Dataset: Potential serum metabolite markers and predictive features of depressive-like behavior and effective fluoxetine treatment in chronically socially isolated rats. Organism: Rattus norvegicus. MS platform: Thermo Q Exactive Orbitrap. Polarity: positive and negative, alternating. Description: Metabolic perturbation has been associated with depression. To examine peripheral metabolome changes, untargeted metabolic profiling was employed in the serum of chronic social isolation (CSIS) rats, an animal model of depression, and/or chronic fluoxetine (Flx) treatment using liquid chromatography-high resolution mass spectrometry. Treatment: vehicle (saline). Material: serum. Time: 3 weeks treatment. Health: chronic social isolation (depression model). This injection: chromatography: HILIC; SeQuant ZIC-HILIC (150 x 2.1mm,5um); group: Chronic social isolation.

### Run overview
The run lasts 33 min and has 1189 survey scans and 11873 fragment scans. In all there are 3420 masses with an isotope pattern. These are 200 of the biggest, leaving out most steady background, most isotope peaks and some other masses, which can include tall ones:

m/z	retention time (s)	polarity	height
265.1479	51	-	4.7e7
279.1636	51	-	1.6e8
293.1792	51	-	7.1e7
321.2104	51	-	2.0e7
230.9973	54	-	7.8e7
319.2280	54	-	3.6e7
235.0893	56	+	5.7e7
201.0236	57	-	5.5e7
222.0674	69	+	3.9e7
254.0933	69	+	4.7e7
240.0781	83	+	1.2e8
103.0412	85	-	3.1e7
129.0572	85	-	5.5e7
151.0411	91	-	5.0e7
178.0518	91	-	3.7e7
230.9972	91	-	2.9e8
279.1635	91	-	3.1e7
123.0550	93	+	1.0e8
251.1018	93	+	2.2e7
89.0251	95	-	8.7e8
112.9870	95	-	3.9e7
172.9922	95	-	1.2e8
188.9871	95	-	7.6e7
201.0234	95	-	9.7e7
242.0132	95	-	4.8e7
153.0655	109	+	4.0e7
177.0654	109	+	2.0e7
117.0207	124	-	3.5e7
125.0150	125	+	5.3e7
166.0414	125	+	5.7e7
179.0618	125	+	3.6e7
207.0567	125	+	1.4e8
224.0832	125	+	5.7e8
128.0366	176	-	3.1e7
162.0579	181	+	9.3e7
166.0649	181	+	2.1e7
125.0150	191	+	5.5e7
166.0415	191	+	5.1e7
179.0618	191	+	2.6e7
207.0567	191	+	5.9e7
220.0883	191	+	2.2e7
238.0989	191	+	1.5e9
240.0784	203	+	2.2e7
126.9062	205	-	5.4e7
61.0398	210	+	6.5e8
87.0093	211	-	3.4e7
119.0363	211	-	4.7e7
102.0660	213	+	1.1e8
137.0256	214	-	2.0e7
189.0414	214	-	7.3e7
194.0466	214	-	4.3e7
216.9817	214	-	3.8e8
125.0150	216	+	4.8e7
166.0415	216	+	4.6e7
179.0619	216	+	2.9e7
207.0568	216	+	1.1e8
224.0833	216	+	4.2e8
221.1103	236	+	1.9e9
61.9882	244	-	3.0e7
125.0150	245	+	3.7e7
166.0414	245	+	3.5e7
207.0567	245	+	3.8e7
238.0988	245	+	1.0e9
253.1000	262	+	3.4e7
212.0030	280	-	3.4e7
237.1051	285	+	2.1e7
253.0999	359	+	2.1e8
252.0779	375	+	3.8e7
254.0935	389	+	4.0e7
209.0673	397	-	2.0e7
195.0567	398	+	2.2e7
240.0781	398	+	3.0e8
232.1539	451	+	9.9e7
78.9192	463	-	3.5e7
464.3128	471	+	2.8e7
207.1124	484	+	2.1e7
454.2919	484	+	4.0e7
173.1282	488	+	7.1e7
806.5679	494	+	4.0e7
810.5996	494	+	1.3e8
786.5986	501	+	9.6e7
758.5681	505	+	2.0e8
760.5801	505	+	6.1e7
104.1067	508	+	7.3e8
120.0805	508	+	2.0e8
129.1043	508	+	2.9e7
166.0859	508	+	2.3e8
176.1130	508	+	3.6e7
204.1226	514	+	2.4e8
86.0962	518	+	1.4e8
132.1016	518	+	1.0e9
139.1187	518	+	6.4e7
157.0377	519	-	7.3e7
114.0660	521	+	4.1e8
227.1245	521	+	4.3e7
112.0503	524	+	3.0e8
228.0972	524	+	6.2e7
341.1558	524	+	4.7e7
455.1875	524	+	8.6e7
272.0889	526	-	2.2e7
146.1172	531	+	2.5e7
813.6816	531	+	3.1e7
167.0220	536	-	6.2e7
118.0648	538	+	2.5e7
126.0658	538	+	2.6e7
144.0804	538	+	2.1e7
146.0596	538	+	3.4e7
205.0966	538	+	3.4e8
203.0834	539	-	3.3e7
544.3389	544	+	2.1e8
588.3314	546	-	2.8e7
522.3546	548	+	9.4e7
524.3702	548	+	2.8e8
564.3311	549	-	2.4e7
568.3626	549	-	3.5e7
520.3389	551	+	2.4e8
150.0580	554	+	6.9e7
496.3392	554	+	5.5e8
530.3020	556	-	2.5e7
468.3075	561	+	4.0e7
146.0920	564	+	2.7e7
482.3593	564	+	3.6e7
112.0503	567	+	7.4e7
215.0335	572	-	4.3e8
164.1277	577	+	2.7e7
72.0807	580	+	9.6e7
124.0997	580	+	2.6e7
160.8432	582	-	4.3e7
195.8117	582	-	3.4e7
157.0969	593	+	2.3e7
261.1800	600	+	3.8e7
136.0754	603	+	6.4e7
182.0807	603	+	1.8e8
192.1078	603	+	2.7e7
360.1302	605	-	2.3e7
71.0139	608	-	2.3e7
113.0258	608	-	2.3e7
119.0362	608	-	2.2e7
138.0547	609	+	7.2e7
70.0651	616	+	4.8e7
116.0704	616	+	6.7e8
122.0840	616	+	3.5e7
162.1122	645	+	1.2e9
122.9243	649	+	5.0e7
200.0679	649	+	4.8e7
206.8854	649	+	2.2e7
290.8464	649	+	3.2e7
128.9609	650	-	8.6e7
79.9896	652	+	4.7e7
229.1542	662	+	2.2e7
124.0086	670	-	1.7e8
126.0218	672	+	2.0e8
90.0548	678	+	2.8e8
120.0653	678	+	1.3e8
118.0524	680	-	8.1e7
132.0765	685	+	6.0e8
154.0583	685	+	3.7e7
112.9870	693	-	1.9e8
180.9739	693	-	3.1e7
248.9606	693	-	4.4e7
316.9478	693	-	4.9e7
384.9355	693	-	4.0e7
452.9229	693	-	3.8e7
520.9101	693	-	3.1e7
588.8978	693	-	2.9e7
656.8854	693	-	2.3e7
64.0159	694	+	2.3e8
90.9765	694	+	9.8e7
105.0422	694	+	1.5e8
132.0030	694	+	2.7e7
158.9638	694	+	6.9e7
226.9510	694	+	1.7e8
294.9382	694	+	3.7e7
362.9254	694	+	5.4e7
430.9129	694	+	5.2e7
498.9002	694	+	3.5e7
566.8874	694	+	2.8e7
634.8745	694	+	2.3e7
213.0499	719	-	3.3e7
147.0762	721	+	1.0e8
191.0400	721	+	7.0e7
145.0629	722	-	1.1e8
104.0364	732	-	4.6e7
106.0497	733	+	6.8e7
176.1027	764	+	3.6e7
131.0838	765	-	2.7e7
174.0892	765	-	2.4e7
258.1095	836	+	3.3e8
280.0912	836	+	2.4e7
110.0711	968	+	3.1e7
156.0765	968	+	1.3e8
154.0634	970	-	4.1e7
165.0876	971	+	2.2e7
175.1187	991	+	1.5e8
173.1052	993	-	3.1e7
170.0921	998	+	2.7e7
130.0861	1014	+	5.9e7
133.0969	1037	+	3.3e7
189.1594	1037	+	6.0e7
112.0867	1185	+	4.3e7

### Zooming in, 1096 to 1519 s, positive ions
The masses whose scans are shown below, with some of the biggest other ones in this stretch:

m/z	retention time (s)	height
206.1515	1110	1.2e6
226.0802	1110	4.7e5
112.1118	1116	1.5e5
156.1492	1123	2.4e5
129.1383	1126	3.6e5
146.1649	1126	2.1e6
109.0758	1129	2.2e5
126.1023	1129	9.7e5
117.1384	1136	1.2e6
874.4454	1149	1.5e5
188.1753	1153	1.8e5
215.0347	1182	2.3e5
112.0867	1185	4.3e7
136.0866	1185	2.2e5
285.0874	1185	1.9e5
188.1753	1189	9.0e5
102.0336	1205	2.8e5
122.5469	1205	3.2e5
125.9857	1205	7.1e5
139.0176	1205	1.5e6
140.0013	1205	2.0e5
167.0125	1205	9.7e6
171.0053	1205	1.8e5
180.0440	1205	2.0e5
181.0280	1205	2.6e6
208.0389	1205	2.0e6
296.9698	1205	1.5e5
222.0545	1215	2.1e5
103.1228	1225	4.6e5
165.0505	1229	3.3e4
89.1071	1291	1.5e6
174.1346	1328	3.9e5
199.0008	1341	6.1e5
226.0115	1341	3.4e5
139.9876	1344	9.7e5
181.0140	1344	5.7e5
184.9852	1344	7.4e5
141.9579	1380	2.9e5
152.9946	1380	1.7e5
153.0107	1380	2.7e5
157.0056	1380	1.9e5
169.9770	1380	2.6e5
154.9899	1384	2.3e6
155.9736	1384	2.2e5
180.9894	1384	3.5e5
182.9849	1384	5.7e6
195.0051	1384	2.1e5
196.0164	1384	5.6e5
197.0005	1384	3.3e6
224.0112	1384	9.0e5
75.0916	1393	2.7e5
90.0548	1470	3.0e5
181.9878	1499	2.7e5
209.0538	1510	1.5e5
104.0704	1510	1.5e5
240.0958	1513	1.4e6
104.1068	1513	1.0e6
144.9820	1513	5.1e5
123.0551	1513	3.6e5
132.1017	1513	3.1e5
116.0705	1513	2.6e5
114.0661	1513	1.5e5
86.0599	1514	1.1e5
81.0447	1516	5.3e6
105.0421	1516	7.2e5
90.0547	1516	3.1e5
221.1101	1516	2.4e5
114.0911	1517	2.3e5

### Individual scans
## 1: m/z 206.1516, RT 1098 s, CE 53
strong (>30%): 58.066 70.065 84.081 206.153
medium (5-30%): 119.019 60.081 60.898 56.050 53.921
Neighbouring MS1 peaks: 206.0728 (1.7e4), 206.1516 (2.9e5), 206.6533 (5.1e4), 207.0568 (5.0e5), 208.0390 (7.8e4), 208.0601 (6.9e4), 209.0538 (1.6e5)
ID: No formula scored well. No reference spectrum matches.

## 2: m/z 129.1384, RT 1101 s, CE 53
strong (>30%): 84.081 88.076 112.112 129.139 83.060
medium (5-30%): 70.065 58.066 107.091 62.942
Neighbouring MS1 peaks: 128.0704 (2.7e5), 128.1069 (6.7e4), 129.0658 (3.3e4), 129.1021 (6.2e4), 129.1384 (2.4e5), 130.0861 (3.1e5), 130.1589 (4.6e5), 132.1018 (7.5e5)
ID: Likely formula C7H16N2 ([M+H]+, ion C7H17N2+). Confidence 0.77.
Annotated peaks: m/z 58.066 C3H8N+ (loss of C4H9N); m/z 70.065 C4H8N+ (loss of C3H9N); m/z 84.081 C5H10N+ (loss of C2H7N); m/z 112.112 C7H14N+ (loss of NH3); m/z 129.139 precursor

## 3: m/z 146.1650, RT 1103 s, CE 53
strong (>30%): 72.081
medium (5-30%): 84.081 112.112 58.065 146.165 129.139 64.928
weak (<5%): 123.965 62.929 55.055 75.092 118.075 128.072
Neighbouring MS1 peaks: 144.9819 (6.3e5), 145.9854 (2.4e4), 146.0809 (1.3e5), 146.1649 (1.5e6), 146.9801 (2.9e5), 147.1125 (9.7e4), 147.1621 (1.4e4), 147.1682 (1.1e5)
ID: C7H19N3, seen as [M+H]+. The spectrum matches spermidine, NCCCCNCCCN (MSI level 2).
Annotated peaks: m/z 58.065 C3H8N+ (loss of C4H12N2); m/z 72.081 C4H10N+ (*CCCCN); m/z 75.092 C3H11N2+ (loss of C4H9N); m/z 129.139 C7H17N2+ (loss of NH3); m/z 146.165 precursor

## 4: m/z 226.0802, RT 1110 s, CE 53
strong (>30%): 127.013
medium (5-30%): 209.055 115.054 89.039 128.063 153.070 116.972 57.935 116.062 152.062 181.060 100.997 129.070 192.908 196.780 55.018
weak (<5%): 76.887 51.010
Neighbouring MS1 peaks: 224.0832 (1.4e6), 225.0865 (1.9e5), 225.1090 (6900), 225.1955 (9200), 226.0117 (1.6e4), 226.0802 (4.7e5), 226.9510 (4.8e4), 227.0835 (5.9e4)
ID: Ion formula C12H15ClNO+; adduct and structure open. What was isolated is the M+2 isotope of that ion.

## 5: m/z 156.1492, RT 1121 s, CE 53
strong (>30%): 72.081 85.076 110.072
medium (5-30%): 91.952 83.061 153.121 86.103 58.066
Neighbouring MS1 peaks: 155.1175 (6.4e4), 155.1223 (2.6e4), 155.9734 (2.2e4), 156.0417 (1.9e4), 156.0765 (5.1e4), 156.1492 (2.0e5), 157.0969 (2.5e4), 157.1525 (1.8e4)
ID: Likely formula C8H17N3 ([M+H]+, ion C8H18N3+). Confidence 0.91.
Annotated peaks: m/z 58.066 C3H8N+ (loss of C5H10N2); m/z 72.081 C4H10N+ (loss of C4H8N2); m/z 83.061 C4H7N2+ (loss of C4H11N); m/z 85.076 C4H9N2+ (loss of C4H9N)

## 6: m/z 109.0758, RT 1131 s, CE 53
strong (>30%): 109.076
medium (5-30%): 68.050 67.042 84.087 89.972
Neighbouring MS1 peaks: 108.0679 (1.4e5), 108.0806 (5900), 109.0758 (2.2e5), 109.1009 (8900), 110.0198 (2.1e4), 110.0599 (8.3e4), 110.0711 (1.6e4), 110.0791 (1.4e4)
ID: Ion formula C6H9N2+; adduct and structure open. Confidence 0.99.
Annotated peaks: m/z 68.050 C4H6N+ (loss of C2H3N); m/z 109.076 precursor

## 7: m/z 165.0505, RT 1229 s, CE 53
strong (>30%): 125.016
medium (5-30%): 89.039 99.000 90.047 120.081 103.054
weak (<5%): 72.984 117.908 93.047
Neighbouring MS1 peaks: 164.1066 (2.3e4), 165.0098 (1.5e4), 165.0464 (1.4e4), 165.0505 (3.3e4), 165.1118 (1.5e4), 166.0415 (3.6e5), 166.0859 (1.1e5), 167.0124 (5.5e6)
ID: No formula scored well. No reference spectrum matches. The spectrum may be mixed.

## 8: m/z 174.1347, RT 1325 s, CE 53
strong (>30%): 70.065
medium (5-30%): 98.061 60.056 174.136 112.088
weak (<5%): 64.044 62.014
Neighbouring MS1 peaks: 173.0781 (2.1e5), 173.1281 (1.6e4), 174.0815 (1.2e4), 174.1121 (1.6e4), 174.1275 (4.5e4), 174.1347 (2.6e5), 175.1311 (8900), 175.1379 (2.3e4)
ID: Likely formula C6H15N5O ([M+H]+, ion C6H16N5O+). Confidence 0.98.
Chance of each structure for C6H15N5O [M+H]+: 0.25 2-amino-5-carbamimidamidopentanimidic acid, N=C(N)NCCCC(N)C(N)=O; 0.75 other
Annotated peaks: m/z 70.065 C4H8N+; m/z 112.088 C5H10N3+ (loss of CH6N2O); m/z 174.136 precursor

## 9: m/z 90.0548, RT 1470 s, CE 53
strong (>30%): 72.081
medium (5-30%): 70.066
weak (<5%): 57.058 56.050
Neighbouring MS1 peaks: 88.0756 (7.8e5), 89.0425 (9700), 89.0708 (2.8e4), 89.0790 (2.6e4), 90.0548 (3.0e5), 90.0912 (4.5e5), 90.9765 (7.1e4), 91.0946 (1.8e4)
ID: Ion formula C3H8NO2+; adduct and structure open. Some main peaks are unassigned, so the spectrum may be mixed. The spectrum may be mixed.

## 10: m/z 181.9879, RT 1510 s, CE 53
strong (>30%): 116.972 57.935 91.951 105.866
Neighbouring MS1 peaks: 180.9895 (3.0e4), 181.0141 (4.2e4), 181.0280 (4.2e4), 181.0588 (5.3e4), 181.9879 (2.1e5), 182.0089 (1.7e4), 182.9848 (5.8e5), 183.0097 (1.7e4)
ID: Reads as inorganic or metal-containing ion. Confidence 0.80.

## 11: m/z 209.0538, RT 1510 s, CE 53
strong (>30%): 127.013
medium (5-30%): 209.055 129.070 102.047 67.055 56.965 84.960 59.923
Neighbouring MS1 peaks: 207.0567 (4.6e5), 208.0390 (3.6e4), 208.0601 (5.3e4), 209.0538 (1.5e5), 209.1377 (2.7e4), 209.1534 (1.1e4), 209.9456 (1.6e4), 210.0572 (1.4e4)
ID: Ion formula C12H12ClO+; adduct and structure open. What was isolated is the M+2 isotope of that ion.

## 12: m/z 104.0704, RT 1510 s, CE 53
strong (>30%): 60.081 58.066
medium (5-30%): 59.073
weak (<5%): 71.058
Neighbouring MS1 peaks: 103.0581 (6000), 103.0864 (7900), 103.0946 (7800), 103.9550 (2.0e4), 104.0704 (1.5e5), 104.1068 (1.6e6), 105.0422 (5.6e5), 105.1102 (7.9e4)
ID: Likely formula C4H9NO2 ([M+H]+, ion C4H10NO2+). Confidence 0.74. The spectrum may be mixed.
Annotated peaks: m/z 58.066 C3H8N+ (loss of CH2O2); m/z 60.081 C3H10N+ (loss of CO2)

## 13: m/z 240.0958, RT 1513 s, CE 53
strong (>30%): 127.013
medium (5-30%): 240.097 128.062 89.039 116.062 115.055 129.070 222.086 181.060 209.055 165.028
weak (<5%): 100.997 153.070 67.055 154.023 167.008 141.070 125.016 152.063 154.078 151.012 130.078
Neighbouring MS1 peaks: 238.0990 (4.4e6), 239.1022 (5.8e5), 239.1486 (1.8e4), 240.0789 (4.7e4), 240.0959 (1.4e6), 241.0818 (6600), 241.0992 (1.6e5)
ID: Ion formula C13H17ClNO+; adduct and structure open. What was isolated is the M+2 isotope of that ion.

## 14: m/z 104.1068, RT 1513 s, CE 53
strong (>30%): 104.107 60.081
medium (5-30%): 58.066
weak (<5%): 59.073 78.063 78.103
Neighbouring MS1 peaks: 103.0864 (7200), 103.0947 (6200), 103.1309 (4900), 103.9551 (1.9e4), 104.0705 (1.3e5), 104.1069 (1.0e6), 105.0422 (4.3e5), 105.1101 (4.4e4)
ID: [M]+ of C5H14NO; best candidate, uncertain: Choline, C[N+](C)(C)CCO. Confidence 0.67. Likely class: Organonitrogen compounds.
Chance of each structure for C5H14NO [M]+: 0.67 Choline, C[N+](C)(C)CCO; 0.33 other
Annotated peaks: m/z 58.066 C3H8N+ (loss of C2H6O); m/z 60.081 C3H10N+ (loss of C2H4O); m/z 104.107 precursor

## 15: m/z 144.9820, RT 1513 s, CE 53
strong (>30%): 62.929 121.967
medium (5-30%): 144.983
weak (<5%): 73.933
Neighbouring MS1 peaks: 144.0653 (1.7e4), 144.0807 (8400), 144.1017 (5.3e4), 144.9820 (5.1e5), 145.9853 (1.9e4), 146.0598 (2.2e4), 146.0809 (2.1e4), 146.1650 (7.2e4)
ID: Reads as inorganic or metal-containing ion. This scan alone may not settle the call. Confidence 0.78.

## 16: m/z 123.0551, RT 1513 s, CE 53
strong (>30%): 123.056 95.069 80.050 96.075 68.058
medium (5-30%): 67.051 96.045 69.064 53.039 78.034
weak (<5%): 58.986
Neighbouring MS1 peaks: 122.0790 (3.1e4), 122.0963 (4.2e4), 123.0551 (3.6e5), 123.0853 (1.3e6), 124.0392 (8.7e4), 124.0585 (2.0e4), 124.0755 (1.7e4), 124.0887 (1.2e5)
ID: Ion formula C6H7N2O+; adduct and structure open. The spectrum may be mixed.

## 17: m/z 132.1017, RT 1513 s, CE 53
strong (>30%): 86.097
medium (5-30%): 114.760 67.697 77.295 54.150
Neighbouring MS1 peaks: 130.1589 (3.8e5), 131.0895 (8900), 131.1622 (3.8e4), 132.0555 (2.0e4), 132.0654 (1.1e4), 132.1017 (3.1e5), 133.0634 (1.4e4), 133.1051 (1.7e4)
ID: Likely formula C6H13NO2 ([M+H]+, ion C6H14NO2+). Confidence 0.74. Likely class: Carboxylic acids and derivatives. This scan alone may not settle the call.
Chance of each structure for C6H13NO2 [M+H]+: 0.25 Isoleucine, CCC(C)C(N)C(=O)O; 0.05 Leucine, CC(C)CC(N)C(=O)O; 0.70 other
Annotated peaks: m/z 86.097 C5H12N+ (loss of CH2O2)

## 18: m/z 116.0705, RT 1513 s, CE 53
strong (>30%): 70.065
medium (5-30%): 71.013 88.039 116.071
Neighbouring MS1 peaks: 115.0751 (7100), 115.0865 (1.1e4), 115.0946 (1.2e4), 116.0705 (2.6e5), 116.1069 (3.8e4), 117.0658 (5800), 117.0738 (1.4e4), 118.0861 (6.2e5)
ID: [M+H]+ of C5H9NO2; best candidate, uncertain: Proline, O=C(O)C1CCCN1. Confidence 0.59. Likely class: Carboxylic acids and derivatives.
Chance of each structure for C5H9NO2 [M+H]+: 0.59 Proline, O=C(O)C1CCCN1; 0.41 other
Annotated peaks: m/z 70.065 C4H8N+ (loss of CH2O2); m/z 71.013 C3H3O2+ (loss of C2H7N); m/z 88.039 C3H6NO2+ (loss of C2H4); m/z 116.071 precursor

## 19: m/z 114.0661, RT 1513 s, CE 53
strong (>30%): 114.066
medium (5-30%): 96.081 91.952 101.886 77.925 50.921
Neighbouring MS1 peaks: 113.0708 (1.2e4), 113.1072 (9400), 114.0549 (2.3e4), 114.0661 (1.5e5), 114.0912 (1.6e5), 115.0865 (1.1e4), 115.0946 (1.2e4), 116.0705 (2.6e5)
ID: Best ion formula, uncertain: C4H8N3O+. The spectrum may be mixed.

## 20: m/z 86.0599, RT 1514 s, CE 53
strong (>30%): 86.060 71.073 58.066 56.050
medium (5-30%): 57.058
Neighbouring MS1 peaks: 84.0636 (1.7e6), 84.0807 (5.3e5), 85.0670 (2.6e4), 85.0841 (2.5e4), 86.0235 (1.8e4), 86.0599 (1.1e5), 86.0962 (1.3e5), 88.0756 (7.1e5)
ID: Likely formula C4H7NO ([M+H]+, ion C4H8NO+). Confidence 0.88. The spectrum may be mixed.
Chance of each structure for C4H7NO [M+H]+: 0.13 2-Pyrrolidinone, OC1=NCCC1; 0.04 1-(aziridin-1-yl)ethanone, CC(=O)N1CC1; 0.83 other
Annotated peaks: m/z 56.050 C3H6N+ (loss of CH2O); m/z 58.066 C3H8N+ (loss of CO); m/z 86.060 precursor

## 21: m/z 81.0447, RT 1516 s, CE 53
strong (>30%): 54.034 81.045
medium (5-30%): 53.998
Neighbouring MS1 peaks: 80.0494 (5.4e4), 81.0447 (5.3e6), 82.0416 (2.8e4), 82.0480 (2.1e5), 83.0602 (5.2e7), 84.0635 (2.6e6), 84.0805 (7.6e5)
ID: Likely formula C4H4N2 ([M+H]+, ion C4H5N2+). Confidence 0.88.
Chance of each structure for C4H4N2 [M+H]+: 0.29 Pyrimidine, c1cncnc1; 0.07 Pyridazine, c1ccnnc1; 0.07 Pyrazine, c1cnccn1; 0.57 other
Annotated peaks: m/z 54.034 C3H4N+ (loss of HCN); m/z 81.045 precursor

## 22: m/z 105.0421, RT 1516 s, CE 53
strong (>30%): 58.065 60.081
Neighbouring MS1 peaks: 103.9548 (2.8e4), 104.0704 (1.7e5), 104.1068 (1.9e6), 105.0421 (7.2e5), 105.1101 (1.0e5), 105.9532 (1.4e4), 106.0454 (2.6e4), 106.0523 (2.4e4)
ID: Ion formula C4H6N2Na+; adduct and structure open. This ion alone may not settle the call.

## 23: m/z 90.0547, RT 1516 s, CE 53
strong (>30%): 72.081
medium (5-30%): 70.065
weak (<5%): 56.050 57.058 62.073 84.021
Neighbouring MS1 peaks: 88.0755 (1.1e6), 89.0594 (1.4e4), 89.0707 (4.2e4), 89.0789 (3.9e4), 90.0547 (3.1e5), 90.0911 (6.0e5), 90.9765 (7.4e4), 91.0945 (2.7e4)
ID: Ion formula C3H8NO2+; adduct and structure open. Some main peaks are unassigned, so the spectrum may be mixed. The spectrum may be mixed.

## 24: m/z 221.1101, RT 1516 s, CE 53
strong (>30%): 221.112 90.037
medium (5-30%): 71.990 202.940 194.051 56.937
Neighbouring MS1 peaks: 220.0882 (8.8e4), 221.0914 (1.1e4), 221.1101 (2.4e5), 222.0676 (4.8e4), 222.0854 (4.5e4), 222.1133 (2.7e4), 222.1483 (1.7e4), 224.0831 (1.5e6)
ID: Likely Xylazine, Cc1cccc(C)c1NC1=NCCCS1 (C12H16N2S, [M+H]+). Confidence 0.71. Likely class: Benzene and substituted derivatives.
Chance of each structure for C12H16N2S [M+H]+: 0.71 Xylazine, Cc1cccc(C)c1NC1=NCCCS1; 0.03 N-(2,5-dimethylphenyl)-5,6-dihydro-4H-1,3-thiazin-2-amine, Cc1ccc(C)c(NC2=NCCCS2)c1; 0.26 other
Annotated peaks: m/z 71.990 C2H2NS+; m/z 90.037 C3H8NS+; m/z 221.112 precursor

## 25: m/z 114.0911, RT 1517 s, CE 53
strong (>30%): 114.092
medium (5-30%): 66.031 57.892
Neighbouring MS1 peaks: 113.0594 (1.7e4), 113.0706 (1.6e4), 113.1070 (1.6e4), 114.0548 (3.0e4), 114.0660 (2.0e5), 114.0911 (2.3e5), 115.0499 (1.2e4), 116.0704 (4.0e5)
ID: Ion formula C6H12NO+; adduct and structure open. This scan alone may not settle the call. The spectrum may be mixed.

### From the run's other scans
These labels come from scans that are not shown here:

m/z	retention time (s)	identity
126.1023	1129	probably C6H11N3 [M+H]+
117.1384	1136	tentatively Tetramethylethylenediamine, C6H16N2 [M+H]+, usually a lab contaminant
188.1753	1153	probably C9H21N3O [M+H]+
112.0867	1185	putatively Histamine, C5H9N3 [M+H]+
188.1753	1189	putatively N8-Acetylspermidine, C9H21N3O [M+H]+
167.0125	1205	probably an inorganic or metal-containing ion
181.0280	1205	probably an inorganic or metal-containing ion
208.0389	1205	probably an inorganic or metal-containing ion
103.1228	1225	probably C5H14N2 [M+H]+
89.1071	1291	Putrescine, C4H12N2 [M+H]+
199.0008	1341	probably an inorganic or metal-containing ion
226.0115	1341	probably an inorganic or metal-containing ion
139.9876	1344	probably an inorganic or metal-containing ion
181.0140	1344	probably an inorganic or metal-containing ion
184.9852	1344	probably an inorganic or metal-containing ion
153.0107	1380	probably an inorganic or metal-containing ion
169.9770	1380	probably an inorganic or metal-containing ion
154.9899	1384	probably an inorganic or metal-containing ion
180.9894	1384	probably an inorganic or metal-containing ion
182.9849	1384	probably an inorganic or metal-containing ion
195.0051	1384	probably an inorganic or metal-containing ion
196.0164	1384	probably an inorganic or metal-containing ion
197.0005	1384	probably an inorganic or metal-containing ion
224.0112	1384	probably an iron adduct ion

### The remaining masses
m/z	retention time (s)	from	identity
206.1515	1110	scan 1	unassigned
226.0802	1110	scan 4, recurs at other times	perhaps an isotope peak of C12H15ClNO+ (perhaps background, or a peak's tail)
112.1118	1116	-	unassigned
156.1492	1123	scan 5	probably C8H17N3 [M+H]+
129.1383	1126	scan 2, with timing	probably [M+H-NH3]+ of the molecule that gives 146.1649 (putatively spermidine)
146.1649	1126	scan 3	putatively spermidine, C7H19N3 [M+H]+
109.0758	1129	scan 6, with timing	probably [M+H-NH3]+ of the molecule that gives 126.1023 (C6H11N3)
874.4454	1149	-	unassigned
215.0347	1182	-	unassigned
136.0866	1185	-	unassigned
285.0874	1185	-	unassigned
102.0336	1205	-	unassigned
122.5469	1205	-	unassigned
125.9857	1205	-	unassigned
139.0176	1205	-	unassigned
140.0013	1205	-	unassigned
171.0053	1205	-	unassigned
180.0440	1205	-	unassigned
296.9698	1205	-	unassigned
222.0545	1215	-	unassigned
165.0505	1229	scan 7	unassigned
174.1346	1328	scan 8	probably C6H15N5O [M+H]+
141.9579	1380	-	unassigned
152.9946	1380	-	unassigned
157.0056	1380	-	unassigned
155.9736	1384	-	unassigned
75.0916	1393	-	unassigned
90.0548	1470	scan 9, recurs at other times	probably C3H8NO2+ (the spectrum may be mixed) (perhaps background, or a peak's tail)
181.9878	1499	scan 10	probably an inorganic or metal-containing ion
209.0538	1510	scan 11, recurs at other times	perhaps an isotope peak of C12H12ClO+ (perhaps background, or a peak's tail)
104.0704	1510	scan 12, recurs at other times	probably C4H9NO2 [M+H]+ (the spectrum may be mixed) (perhaps background, or a peak's tail)
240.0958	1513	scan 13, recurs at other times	perhaps an isotope peak of C13H17ClNO+ (perhaps background, or a peak's tail)
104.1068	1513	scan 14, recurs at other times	tentatively Choline, C5H14NO [M]+ (perhaps background, or a peak's tail)
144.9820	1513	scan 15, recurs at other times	probably an inorganic or metal-containing ion (perhaps background, or a peak's tail)
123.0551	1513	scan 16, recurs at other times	probably C6H7N2O+ (the spectrum may be mixed) (perhaps background, or a peak's tail)
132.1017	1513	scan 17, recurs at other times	probably C6H13NO2 [M+H]+ (perhaps background, or a peak's tail)
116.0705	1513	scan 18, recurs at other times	tentatively Proline, C5H9NO2 [M+H]+ (perhaps background, or a peak's tail)
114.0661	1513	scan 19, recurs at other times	tentatively C4H8N3O+ (the spectrum may be mixed) (perhaps background, or a peak's tail)
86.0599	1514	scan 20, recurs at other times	probably C4H7NO [M+H]+ (the spectrum may be mixed) (perhaps background, or a peak's tail)
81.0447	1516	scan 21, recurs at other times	probably C4H4N2 [M+H]+ (perhaps background, or a peak's tail)
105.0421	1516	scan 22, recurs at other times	probably C4H6N2Na+ (perhaps background, or a peak's tail)
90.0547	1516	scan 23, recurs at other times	probably C3H8NO2+ (the spectrum may be mixed) (perhaps background, or a peak's tail)
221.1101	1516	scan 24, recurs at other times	likely Xylazine, C12H16N2S [M+H]+ (perhaps background, or a peak's tail)
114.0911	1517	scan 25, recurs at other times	probably C6H12NO+ (the spectrum may be mixed) (perhaps background, or a peak's tail)

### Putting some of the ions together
- At 1126 s, 2 masses probably come from one molecule, putatively spermidine (C7H19N3): 146.1649 [M+H]+ and 129.1383 [M+H-NH3]+.
- At 1129 s, 2 masses probably come from one molecule, C6H11N3: 126.1023 [M+H]+ and 109.0758 [M+H-NH3]+.